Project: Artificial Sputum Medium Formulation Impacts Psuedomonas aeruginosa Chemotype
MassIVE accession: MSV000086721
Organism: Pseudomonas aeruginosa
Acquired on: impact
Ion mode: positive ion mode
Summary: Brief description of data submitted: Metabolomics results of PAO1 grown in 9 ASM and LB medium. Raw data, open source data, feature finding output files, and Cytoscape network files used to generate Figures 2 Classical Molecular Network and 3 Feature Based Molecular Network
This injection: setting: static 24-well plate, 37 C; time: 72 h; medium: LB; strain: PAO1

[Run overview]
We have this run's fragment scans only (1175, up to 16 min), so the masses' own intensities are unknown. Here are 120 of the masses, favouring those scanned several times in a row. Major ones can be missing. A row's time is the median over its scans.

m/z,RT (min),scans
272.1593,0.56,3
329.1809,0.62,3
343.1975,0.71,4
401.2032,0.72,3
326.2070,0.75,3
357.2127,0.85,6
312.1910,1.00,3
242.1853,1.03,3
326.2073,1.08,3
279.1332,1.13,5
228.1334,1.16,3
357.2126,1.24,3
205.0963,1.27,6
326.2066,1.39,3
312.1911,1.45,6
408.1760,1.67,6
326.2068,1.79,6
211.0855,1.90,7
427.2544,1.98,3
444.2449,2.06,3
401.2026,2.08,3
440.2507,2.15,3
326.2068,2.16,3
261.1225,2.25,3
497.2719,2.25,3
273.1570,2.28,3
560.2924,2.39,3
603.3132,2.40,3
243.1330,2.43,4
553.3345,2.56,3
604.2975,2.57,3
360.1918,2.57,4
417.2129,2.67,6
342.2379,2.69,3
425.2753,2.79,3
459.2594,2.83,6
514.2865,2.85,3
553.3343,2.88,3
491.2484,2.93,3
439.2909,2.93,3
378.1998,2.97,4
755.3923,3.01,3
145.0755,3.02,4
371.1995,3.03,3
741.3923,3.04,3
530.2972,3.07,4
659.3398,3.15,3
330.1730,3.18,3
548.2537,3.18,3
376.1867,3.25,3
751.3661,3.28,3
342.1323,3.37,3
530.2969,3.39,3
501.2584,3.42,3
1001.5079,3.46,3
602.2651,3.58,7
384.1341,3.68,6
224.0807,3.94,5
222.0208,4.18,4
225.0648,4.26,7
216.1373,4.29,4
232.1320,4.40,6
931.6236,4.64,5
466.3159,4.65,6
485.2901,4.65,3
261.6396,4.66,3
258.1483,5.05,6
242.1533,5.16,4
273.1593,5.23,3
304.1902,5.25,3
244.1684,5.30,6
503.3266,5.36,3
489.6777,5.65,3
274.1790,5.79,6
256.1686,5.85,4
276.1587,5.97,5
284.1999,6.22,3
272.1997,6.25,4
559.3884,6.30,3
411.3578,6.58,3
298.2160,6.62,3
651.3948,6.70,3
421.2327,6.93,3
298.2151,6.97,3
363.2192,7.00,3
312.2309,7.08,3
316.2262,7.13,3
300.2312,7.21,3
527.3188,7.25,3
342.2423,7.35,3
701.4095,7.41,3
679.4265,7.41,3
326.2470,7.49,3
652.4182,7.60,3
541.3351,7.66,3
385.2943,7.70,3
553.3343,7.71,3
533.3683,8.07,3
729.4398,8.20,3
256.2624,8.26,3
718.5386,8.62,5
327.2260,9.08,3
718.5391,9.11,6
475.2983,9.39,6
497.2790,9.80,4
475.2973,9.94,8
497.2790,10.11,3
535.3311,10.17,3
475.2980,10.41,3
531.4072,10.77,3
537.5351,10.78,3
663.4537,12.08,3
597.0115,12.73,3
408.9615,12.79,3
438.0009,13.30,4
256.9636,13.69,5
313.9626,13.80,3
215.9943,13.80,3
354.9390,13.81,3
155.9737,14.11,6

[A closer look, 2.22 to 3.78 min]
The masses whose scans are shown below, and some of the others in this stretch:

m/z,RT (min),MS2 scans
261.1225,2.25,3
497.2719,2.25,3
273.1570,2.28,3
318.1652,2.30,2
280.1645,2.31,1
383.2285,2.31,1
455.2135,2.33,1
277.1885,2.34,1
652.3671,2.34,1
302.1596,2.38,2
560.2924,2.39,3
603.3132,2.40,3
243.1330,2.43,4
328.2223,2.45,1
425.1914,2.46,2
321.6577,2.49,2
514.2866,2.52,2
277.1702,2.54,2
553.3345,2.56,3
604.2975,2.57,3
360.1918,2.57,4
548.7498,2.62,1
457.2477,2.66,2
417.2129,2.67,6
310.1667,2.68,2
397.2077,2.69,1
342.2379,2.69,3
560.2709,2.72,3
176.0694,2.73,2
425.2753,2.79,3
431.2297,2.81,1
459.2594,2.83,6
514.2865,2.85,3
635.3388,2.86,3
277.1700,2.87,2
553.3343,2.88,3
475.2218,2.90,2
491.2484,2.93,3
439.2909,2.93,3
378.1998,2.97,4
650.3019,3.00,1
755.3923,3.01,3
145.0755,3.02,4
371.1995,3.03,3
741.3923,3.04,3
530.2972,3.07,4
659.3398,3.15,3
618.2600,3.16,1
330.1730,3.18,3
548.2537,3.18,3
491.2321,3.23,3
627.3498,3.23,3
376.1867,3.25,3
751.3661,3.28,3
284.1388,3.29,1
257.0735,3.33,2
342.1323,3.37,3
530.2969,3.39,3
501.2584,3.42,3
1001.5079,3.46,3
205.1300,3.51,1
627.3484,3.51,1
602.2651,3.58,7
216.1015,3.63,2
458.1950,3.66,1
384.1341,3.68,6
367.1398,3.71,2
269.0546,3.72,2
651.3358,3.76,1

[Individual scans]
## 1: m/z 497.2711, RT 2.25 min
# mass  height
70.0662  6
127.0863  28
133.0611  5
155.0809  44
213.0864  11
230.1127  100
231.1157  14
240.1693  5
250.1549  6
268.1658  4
[M+H]+ of C22H36N6O7; a weak lead is CCC(C)C(NC(=O)C1CCCN1C(=O)CN)C(=O)N1CCCC1C(=O)NC(CC(N)=O)C(=O)O or something close to it. Class: Polypeptides.

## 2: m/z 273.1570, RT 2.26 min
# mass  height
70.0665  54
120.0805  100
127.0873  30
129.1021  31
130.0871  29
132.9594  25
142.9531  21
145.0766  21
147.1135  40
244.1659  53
Small ions: 127.0873 C6H11N2O+, 120.0805 C8H10N+. Possible markers: 120.0805 (phenylalanine immonium). No formula scored well. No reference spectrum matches.

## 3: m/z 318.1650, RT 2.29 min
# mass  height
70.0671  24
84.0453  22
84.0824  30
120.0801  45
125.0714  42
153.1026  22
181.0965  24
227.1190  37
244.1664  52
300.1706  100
Mass differences fit C2H2O3 to 244.1664. Best ion formula, uncertain: C13H24N3O6+.

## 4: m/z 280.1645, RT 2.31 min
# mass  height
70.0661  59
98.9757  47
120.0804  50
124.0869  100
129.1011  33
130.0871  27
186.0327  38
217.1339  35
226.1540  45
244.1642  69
Best ion formula, uncertain: C14H22N3O3+.

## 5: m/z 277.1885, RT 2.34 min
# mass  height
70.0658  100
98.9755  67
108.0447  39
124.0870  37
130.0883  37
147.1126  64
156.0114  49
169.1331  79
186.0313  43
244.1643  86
Small ions: 70.0658 C4H8N+. Possible markers: 70.0658 (proline immonium). No formula scored well. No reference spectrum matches.

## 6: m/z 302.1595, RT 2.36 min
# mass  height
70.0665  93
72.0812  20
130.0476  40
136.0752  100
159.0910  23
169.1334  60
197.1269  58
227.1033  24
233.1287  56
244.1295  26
Small ions: 159.0910 C10H11N2+, 72.0812 C4H10N+. Possible markers: 159.0910 (tryptophan immonium). No formula scored well. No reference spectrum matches.

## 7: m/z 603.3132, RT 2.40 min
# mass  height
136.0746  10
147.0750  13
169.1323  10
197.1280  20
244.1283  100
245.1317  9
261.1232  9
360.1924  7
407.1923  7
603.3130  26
[M+H]+ of C29H42N6O8; probably CC(C)C(N)C(=O)N1CCCC1C(=O)NC(Cc1ccc(O)cc1)C(=O)N1CCCC1C(=O)NC(CCC(N)=O)C(=O)O or a near isomer.

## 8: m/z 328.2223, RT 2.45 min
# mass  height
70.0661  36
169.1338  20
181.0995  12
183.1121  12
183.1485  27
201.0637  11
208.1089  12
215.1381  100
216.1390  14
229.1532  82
C16H30N3O4+; most likely C16H29N3O4 as [M+H]+. No structure assigned.
Ranked candidates for C16H29N3O4 [M+H]+: Diprotin B, CC(C)CC(NC(=O)C1CCCN1C(=O)C(N)C(C)C)C(=O)O (0.09) | CCC(C)C(NC(=O)C1CCCN1C(=O)C(N)C(C)C)C(=O)O (0.05) | Ile-Pro-Val, CCC(C)C(N)C(=O)N1CCCC1C(=O)NC(C(=O)O)C(C)C (0.04) | not listed (0.82)

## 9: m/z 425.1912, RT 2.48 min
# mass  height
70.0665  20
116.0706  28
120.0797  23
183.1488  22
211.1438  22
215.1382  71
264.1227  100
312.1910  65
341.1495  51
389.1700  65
Mass differences fit 2 H2O to 389.1700. C20H29N2O8+; most likely C20H28N2O8 as [M+H]+. No structure assigned.
Ranked candidates for C20H28N2O8 [M+H]+: O=C(CNC(Cc1ccccc1)C(=O)N1CCCC1C(=O)O)C(O)C(O)C(O)CO (in silico) (0.17) | not listed (0.83)

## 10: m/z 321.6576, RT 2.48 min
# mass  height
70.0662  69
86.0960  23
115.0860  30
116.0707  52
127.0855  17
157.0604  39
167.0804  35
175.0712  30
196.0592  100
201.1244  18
Small ions: 116.0707 C5H10NO2+, 115.0860 C5H11N2O+, 86.0960 C5H12N+. Possible markers: 86.0960 (leucine or isoleucine immonium). No formula scored well. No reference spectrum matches.

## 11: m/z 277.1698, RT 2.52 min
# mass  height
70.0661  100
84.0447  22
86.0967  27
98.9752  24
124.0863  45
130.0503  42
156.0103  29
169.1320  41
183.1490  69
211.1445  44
Small ions: 86.0967 C5H12N+, 84.0447 C4H6NO+. Possible markers: 86.0967 (leucine or isoleucine immonium), 84.0447 (glutamate or glutamine fragment). No formula scored well. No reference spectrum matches.

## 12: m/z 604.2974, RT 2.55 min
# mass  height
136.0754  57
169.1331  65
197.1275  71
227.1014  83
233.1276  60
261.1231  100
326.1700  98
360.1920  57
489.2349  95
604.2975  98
[M+H]+ of C29H41N5O9; probably beta-casochemotide-1, CC(C)C(NC(=O)C1CCCN1C(=O)C(N)Cc1ccc(O)cc1)C(=O)NC(CCC(=O)O)C(=O)N1CCCC1C(=O)O or a near isomer.

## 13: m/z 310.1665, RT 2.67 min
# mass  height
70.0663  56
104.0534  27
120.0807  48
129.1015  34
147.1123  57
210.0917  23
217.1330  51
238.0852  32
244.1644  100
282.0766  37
Small ions: 120.0807 C8H10N+. Possible markers: 120.0807 (phenylalanine immonium). No formula scored well. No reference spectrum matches.

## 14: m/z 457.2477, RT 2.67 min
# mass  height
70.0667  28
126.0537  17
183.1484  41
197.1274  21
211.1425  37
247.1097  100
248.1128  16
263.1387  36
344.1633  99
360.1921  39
C21H37N4O5S+; most likely C21H36N4O5S as [M+H]+. No structure assigned.
Ranked candidates for C21H36N4O5S [M+H]+: CCC(C)C(N)C(=O)N1CCCC1C(=O)N1CCCC1C(=O)NC(CCSC)C(=O)O (in silico) (0.09) | CSCCC(NC(=O)C1CCCN1C(=O)C1CCCN1C(=O)C(N)CC(C)C)C(=O)O (in silico) (0.05) | not listed (0.86)

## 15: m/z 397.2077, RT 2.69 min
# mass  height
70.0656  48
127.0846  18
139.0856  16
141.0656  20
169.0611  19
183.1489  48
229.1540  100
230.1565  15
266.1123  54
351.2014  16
Mass differences fit CH2O2 to 351.2014. C18H29N4O6+; most likely C18H28N4O6 as [M+H]+. No structure assigned. Class: Polypeptides.
Ranked candidates for C18H28N4O6 [M+H]+: CCC(C)C(NC(=O)C1CCCN1C(=O)CNC(=O)C1CCC(=O)N1)C(=O)O (in silico) (0.08) | CC(C)CC(NC(=O)C1CCCN1C(=O)CNC(=O)C1CCC(=O)N1)C(=O)O (in silico) (0.04) | not listed (0.88)

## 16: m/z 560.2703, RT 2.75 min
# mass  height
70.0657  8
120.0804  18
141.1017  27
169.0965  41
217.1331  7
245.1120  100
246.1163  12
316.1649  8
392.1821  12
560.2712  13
[M+H]+ of C27H37N5O8; probably CC(N)C(=O)N1CCCC1C(=O)NC(Cc1ccccc1)C(=O)N1CCCC1C(=O)NC(CCC(=O)O)C(=O)O or a near isomer. Class: Polypeptides.

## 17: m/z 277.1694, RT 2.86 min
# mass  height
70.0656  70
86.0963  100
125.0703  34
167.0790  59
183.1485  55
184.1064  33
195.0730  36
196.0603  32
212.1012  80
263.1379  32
Small ions: 86.0963 C5H12N+, 70.0656 C4H8N+. Possible markers: 86.0963 (leucine or isoleucine immonium), 70.0656 (proline immonium). No formula scored well. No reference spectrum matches.

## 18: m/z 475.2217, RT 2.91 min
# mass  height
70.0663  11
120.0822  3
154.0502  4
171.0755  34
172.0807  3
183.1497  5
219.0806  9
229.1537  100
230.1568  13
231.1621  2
The ion is C20H35N4O7S+.

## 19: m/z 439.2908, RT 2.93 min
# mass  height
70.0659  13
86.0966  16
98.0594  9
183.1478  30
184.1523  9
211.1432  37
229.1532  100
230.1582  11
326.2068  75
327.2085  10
C22H39N4O5+; most likely C22H38N4O5 as [M+H]+. No structure assigned. Class: Polypeptides.
Ranked candidates for C22H38N4O5 [M+H]+: CC(C)CC(N)C(=O)N1CCCC1C(=O)N1CCCC1C(=O)NC(CC(C)C)C(=O)O (0.09) | CCC(C)C(N)C(=O)N1CCCC1C(=O)N1CCCC1C(=O)NC(CC(C)C)C(=O)O (in silico) (0.07) | CCC(C)C(NC(=O)C1CCCN1C(=O)C1CCCN1C(=O)C(N)CC(C)C)C(=O)O (in silico) (0.04) | CCC(C)C(N)C(=O)N1CCCC1C(=O)N1CCCC1C(=O)NC(C(=O)O)C(C)CC (in silico) (0.04) | not listed (0.76)

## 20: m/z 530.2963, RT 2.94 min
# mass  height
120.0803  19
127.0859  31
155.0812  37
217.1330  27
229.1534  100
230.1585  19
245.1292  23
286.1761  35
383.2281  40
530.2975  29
C27H40N5O6+; most likely C27H39N5O6 as [M+H]+. No structure assigned.

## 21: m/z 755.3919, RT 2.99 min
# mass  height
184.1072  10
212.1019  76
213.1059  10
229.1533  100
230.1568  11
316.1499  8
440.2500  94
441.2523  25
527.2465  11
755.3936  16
C33H55N8O12+; most likely C33H54N8O12 as [M+H]+. No structure assigned.

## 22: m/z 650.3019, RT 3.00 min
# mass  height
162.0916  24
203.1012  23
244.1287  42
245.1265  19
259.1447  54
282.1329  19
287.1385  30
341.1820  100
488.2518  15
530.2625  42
Mass differences fit C6H10O5 to 488.2518. C30H44N5O11+; most likely C30H43N5O11 as [M+H]+. No structure assigned.
Ranked candidates for C30H43N5O11 [M+H]+: NC(=O)CCC(NC(=O)C1CCCN1C(=O)C1CCCN1C(=O)C(Cc1ccccc1)NCC(=O)C(O)C(O)C(O)CO)C(=O)O (in silico) (0.15) | not listed (0.85)

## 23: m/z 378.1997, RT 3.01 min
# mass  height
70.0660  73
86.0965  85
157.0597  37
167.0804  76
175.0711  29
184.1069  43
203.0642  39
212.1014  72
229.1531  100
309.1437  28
Probably not a sample metabolite as such: magnesium adduct ion, MgC18H30N2O5+.

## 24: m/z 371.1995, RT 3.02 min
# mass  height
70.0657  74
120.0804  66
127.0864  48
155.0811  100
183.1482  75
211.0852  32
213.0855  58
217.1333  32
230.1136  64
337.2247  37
Small ions: 120.0804 C8H10N+, 70.0657 C4H8N+. Possible markers: 120.0804 (phenylalanine immonium), 70.0657 (proline immonium). No formula scored well. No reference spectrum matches.

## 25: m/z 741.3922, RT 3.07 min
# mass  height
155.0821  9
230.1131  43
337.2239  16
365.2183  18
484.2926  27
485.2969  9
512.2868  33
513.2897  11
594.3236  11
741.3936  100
[M+H]+ of C36H52N8O9; a weak lead is CCC(C)C(NC(=O)C1CCCN1C(=O)CNC(=O)C1CCCN1C(=O)C(N)Cc1ccccc1)C(=O)N1CCCC1C(=O)NC(CC(N)=O)C(=O)O or something close to it.

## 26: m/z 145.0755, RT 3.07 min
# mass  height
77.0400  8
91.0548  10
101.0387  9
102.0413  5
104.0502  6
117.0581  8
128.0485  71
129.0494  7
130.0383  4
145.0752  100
Mass differences fit NH3 to 128.0485. [M+H]+ of C9H8N2; best candidate, uncertain: 4-Aminoquinoline, Nc1ccnc2ccccc12.
Ranked candidates for C9H8N2 [M+H]+: 4-Aminoquinoline, Nc1ccnc2ccccc12 (0.58) | 2-aminoquinoline, Nc1ccc2ccccc2n1 (0.15) | not listed (0.27)

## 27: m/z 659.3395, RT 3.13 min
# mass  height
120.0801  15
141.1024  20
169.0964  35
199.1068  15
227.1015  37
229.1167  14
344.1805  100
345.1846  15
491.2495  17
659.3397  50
C32H47N6O9+; most likely C32H46N6O9 as [M+H]+. No structure assigned. Class: Carboxylic acids and derivatives.
Ranked candidates for C32H46N6O9 [M+H]+: CC(N)C(=O)N1CCCC1C(=O)NC(Cc1ccccc1)C(=O)N1CCCC1C(=O)NC(CCC(=O)O)C(=O)NC(C(=O)O)C(C)C (in silico) (0.23) | not listed (0.77)

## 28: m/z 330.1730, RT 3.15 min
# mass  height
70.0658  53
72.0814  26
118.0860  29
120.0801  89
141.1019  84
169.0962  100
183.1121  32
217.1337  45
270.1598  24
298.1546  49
Small ions: 120.0801 C8H10N+, 118.0860 C5H12NO2+, 72.0814 C4H10N+, 70.0658 C4H8N+. Possible markers: 120.0801 (phenylalanine immonium), 70.0658 (proline immonium). No formula scored well. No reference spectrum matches.

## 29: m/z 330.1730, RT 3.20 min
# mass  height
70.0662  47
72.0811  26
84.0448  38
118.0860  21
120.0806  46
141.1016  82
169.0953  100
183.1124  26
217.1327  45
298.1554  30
Small ions: 120.0806 C8H10N+, 118.0860 C5H12NO2+, 84.0448 C4H6NO+, 72.0811 C4H10N+. Possible markers: 120.0806 (phenylalanine immonium), 84.0448 (glutamate or glutamine fragment). No formula scored well. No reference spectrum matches.

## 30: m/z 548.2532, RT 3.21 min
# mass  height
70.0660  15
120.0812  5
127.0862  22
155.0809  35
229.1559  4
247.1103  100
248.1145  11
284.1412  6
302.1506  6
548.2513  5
C26H38N5O6S+; most likely C26H37N5O6S as [M+H]+. No structure assigned.
Ranked candidates for C26H37N5O6S [M+H]+: CSCCC(NC(=O)C1CCCN1C(=O)C(Cc1ccccc1)NC(=O)C1CCCN1C(=O)CN)C(=O)O (in silico) (0.22) | not listed (0.78)

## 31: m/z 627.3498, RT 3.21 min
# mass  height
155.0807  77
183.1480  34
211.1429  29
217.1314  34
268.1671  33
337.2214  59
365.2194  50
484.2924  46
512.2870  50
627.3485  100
C32H47N6O7+; most likely C32H46N6O7 as [M+H]+. No structure assigned.
Ranked candidates for C32H46N6O7 [M+H]+: CCC(C)C(NC(=O)C1CCCN1C(=O)CNC(=O)C1CCCN1C(=O)C(N)Cc1ccccc1)C(=O)N1CCCC1C(=O)O (in silico) (0.07) | CC(C)CC(NC(=O)C1CCCN1C(=O)CNC(=O)C1CCCN1C(=O)C(N)Cc1ccccc1)C(=O)N1CCCC1C(=O)O (in silico) (0.05) | not listed (0.88)

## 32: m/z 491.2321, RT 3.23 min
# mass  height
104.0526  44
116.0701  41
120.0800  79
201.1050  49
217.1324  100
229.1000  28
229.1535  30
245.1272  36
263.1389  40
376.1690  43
C24H35N4O5S+; most likely C24H34N4O5S as [M+H]+. No structure assigned. This scan alone may not settle the call.
Ranked candidates for C24H34N4O5S [M+H]+: CSCCC(N)C(=O)N1CCCC1C(=O)NC(Cc1ccccc1)C(=O)N1CCCC1C(=O)O (in silico) (0.18) | not listed (0.82)

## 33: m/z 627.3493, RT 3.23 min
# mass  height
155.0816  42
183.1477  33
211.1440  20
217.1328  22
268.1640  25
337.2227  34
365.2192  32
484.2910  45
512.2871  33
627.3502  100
C32H47N6O7+; most likely C32H46N6O7 as [M+H]+. No structure assigned. Class: Polypeptides.
Ranked candidates for C32H46N6O7 [M+H]+: CCC(C)C(NC(=O)C1CCCN1C(=O)CNC(=O)C1CCCN1C(=O)C(N)Cc1ccccc1)C(=O)N1CCCC1C(=O)O (in silico) (0.07) | CC(C)CC(NC(=O)C1CCCN1C(=O)CNC(=O)C1CCCN1C(=O)C(N)Cc1ccccc1)C(=O)N1CCCC1C(=O)O (in silico) (0.05) | not listed (0.88)

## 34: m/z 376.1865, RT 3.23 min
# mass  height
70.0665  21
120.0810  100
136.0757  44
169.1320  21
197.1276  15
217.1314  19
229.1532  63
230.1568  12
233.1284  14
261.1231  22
Small ions: 120.0810 C8H10N+. Possible markers: 120.0810 (phenylalanine immonium). No formula scored well. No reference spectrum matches.

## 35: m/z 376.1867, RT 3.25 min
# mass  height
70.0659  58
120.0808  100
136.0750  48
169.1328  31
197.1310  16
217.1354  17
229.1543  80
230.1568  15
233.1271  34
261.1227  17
Small ions: 120.0808 C8H10N+, 70.0659 C4H8N+. Possible markers: 120.0808 (phenylalanine immonium), 70.0659 (proline immonium). No formula scored well. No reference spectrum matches.

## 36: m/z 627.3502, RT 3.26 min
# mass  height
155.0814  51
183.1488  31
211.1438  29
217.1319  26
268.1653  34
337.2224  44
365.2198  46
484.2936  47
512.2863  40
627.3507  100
C32H47N6O7+; most likely C32H46N6O7 as [M+H]+. No structure assigned.
Ranked candidates for C32H46N6O7 [M+H]+: CCC(C)C(NC(=O)C1CCCN1C(=O)CNC(=O)C1CCCN1C(=O)C(N)Cc1ccccc1)C(=O)N1CCCC1C(=O)O (in silico) (0.07) | CC(C)CC(NC(=O)C1CCCN1C(=O)CNC(=O)C1CCCN1C(=O)C(N)Cc1ccccc1)C(=O)N1CCCC1C(=O)O (in silico) (0.05) | not listed (0.88)

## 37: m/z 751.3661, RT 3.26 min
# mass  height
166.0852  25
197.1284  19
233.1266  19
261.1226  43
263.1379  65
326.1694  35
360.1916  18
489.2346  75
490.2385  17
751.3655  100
[M+H]+ of C38H50N6O10; probably CC(C)C(NC(=O)C1CCCN1C(=O)C(N)Cc1ccc(O)cc1)C(=O)NC(CCC(=O)O)C(=O)N1CCCC1C(=O)NC(Cc1ccccc1)C(=O)O or a near isomer.

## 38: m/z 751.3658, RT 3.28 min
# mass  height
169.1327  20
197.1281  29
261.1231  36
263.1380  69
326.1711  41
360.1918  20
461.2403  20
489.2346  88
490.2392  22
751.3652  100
[M+H]+ of C38H50N6O10; probably CC(C)C(NC(=O)C1CCCN1C(=O)C(N)Cc1ccc(O)cc1)C(=O)NC(CCC(=O)O)C(=O)N1CCCC1C(=O)NC(Cc1ccccc1)C(=O)O or a near isomer.

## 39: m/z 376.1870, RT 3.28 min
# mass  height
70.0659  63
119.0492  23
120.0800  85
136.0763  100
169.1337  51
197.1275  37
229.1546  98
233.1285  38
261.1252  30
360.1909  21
C19H26N3O5+; most likely C19H25N3O5 as [M+H]+. No structure assigned. This scan alone may not settle the call.

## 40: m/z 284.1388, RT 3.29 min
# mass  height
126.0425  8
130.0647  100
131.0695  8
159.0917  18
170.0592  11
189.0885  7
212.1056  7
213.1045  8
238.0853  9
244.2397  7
[M+H]+ of C16H17N3O2; probably cyclo(L-Trp-L-Pro), O=C1NC(Cc2c[nH]c3ccccc23)C(=O)N2CCCC12 or a near isomer.

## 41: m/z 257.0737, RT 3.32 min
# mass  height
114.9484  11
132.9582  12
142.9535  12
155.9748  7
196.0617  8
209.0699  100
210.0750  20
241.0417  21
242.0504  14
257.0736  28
Mass differences fit CH4S to 209.0699. C14H13N2OS+; most likely C14H12N2OS as [M+H]+. No structure assigned. This scan alone may not settle the call.

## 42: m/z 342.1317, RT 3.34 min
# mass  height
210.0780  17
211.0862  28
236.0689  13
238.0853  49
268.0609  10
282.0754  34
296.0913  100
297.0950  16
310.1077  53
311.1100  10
The ion is C19H20NO5+.

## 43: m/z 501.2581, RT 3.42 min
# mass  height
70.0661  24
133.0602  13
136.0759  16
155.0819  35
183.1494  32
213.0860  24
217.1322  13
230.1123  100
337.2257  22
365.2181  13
Small ions: 136.0759 C8H10NO+, 70.0661 C4H8N+. Possible markers: 136.0759 (tyrosine immonium), 70.0661 (proline immonium). Candidate ion formulas, none certain: C27H37N2O7+ 0.18. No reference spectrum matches.

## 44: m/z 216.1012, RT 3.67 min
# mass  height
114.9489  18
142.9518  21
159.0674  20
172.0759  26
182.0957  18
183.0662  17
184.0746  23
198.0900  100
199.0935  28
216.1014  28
C13H14NO2+; most likely C13H13NO2 as [M+H]+. No structure assigned.

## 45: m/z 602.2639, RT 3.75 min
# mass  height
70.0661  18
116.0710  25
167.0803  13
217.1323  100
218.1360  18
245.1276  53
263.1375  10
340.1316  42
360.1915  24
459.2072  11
C29H40N5O7S+; most likely C29H39N5O7S as [M+H]+. No structure assigned.
Ranked candidates for C29H39N5O7S [M+H]+: CSCCC(NC(=O)C1CCC(=O)N1)C(=O)N1CCCC1C(=O)NC(Cc1ccccc1)C(=O)N1CCCC1C(=O)O (in silico) (0.22) | not listed (0.78)

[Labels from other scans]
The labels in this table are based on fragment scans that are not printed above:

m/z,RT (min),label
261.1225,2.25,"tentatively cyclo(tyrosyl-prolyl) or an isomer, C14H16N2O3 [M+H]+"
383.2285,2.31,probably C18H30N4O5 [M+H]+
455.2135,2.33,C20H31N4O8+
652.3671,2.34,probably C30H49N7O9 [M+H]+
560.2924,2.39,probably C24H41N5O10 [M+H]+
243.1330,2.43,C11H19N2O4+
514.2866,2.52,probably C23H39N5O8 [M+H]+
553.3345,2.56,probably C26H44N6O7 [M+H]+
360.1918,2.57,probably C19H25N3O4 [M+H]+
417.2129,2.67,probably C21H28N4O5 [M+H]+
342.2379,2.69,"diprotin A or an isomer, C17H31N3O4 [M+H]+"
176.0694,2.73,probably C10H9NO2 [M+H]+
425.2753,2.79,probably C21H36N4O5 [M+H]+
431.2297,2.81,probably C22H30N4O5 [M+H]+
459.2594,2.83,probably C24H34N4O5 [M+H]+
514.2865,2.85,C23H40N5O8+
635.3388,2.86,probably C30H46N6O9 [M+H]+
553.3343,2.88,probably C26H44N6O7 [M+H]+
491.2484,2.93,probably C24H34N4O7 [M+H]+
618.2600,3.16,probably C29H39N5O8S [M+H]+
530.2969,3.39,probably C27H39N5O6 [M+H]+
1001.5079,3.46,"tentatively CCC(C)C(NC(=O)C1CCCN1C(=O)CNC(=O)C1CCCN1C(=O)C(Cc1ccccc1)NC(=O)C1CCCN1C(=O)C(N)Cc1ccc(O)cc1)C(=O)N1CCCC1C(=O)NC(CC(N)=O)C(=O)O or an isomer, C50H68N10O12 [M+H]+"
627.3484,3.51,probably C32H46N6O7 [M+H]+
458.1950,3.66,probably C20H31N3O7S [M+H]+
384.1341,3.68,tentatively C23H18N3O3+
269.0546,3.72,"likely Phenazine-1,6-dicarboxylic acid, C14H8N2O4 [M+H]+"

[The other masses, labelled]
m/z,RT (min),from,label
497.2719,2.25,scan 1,"tentatively CCC(C)C(NC(=O)C1CCCN1C(=O)CN)C(=O)N1CCCC1C(=O)NC(CC(N)=O)C(=O)O or an isomer, C22H36N6O7 [M+H]+"
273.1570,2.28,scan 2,unknown
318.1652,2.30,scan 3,tentatively C13H24N3O6+
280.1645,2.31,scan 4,tentatively C14H22N3O3+
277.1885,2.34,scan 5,unknown
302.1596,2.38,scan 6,unknown
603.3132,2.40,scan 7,"likely CC(C)C(N)C(=O)N1CCCC1C(=O)NC(Cc1ccc(O)cc1)C(=O)N1CCCC1C(=O)NC(CCC(N)=O)C(=O)O or an isomer, C29H42N6O8 [M+H]+"
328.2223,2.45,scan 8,probably C16H29N3O4 [M+H]+
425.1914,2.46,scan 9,probably C20H28N2O8 [M+H]+
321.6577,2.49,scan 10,unknown
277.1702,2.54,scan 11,unknown
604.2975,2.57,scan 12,"likely beta-casochemotide-1 or an isomer, C29H41N5O9 [M+H]+"
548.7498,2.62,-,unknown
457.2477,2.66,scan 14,probably C21H36N4O5S [M+H]+
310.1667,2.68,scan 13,unknown
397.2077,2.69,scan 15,probably C18H28N4O6 [M+H]+
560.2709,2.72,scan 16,"likely CC(N)C(=O)N1CCCC1C(=O)NC(Cc1ccccc1)C(=O)N1CCCC1C(=O)NC(CCC(=O)O)C(=O)O or an isomer, C27H37N5O8 [M+H]+"
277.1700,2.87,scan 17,unknown
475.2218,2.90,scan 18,C20H35N4O7S+
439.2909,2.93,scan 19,probably C22H38N4O5 [M+H]+
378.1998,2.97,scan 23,probably a magnesium adduct ion
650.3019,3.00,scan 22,probably C30H43N5O11 [M+H]+
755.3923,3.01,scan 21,probably C33H54N8O12 [M+H]+
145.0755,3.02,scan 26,"tentatively 4-Aminoquinoline, C9H8N2 [M+H]+"
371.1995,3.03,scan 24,unknown
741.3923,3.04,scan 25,"tentatively CCC(C)C(NC(=O)C1CCCN1C(=O)CNC(=O)C1CCCN1C(=O)C(N)Cc1ccccc1)C(=O)N1CCCC1C(=O)NC(CC(N)=O)C(=O)O or an isomer, C36H52N8O9 [M+H]+"
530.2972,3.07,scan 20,probably C27H39N5O6 [M+H]+
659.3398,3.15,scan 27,probably C32H46N6O9 [M+H]+
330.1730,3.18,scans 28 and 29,unknown
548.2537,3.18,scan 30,probably C26H37N5O6S [M+H]+
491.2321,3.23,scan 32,probably C24H34N4O5S [M+H]+
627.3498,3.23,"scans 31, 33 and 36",probably C32H46N6O7 [M+H]+
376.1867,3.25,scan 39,probably C19H25N3O5 [M+H]+
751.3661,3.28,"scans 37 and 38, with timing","likely CC(C)C(NC(=O)C1CCCN1C(=O)C(N)Cc1ccc(O)cc1)C(=O)NC(CCC(=O)O)C(=O)N1CCCC1C(=O)NC(Cc1ccccc1)C(=O)O or an isomer, C38H50N6O10 [M+H]+, though it may just be [2M+H]+ of the molecule that gives 376.1867 (C19H25N3O5)"
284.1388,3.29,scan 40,"likely cyclo(L-Trp-L-Pro) or an isomer, C16H17N3O2 [M+H]+"
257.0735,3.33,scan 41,probably C14H12N2OS [M+H]+
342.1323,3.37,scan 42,C19H20NO5+
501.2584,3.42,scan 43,unknown
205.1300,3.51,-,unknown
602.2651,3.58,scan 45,probably C29H39N5O7S [M+H]+
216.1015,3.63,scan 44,probably C13H13NO2 [M+H]+
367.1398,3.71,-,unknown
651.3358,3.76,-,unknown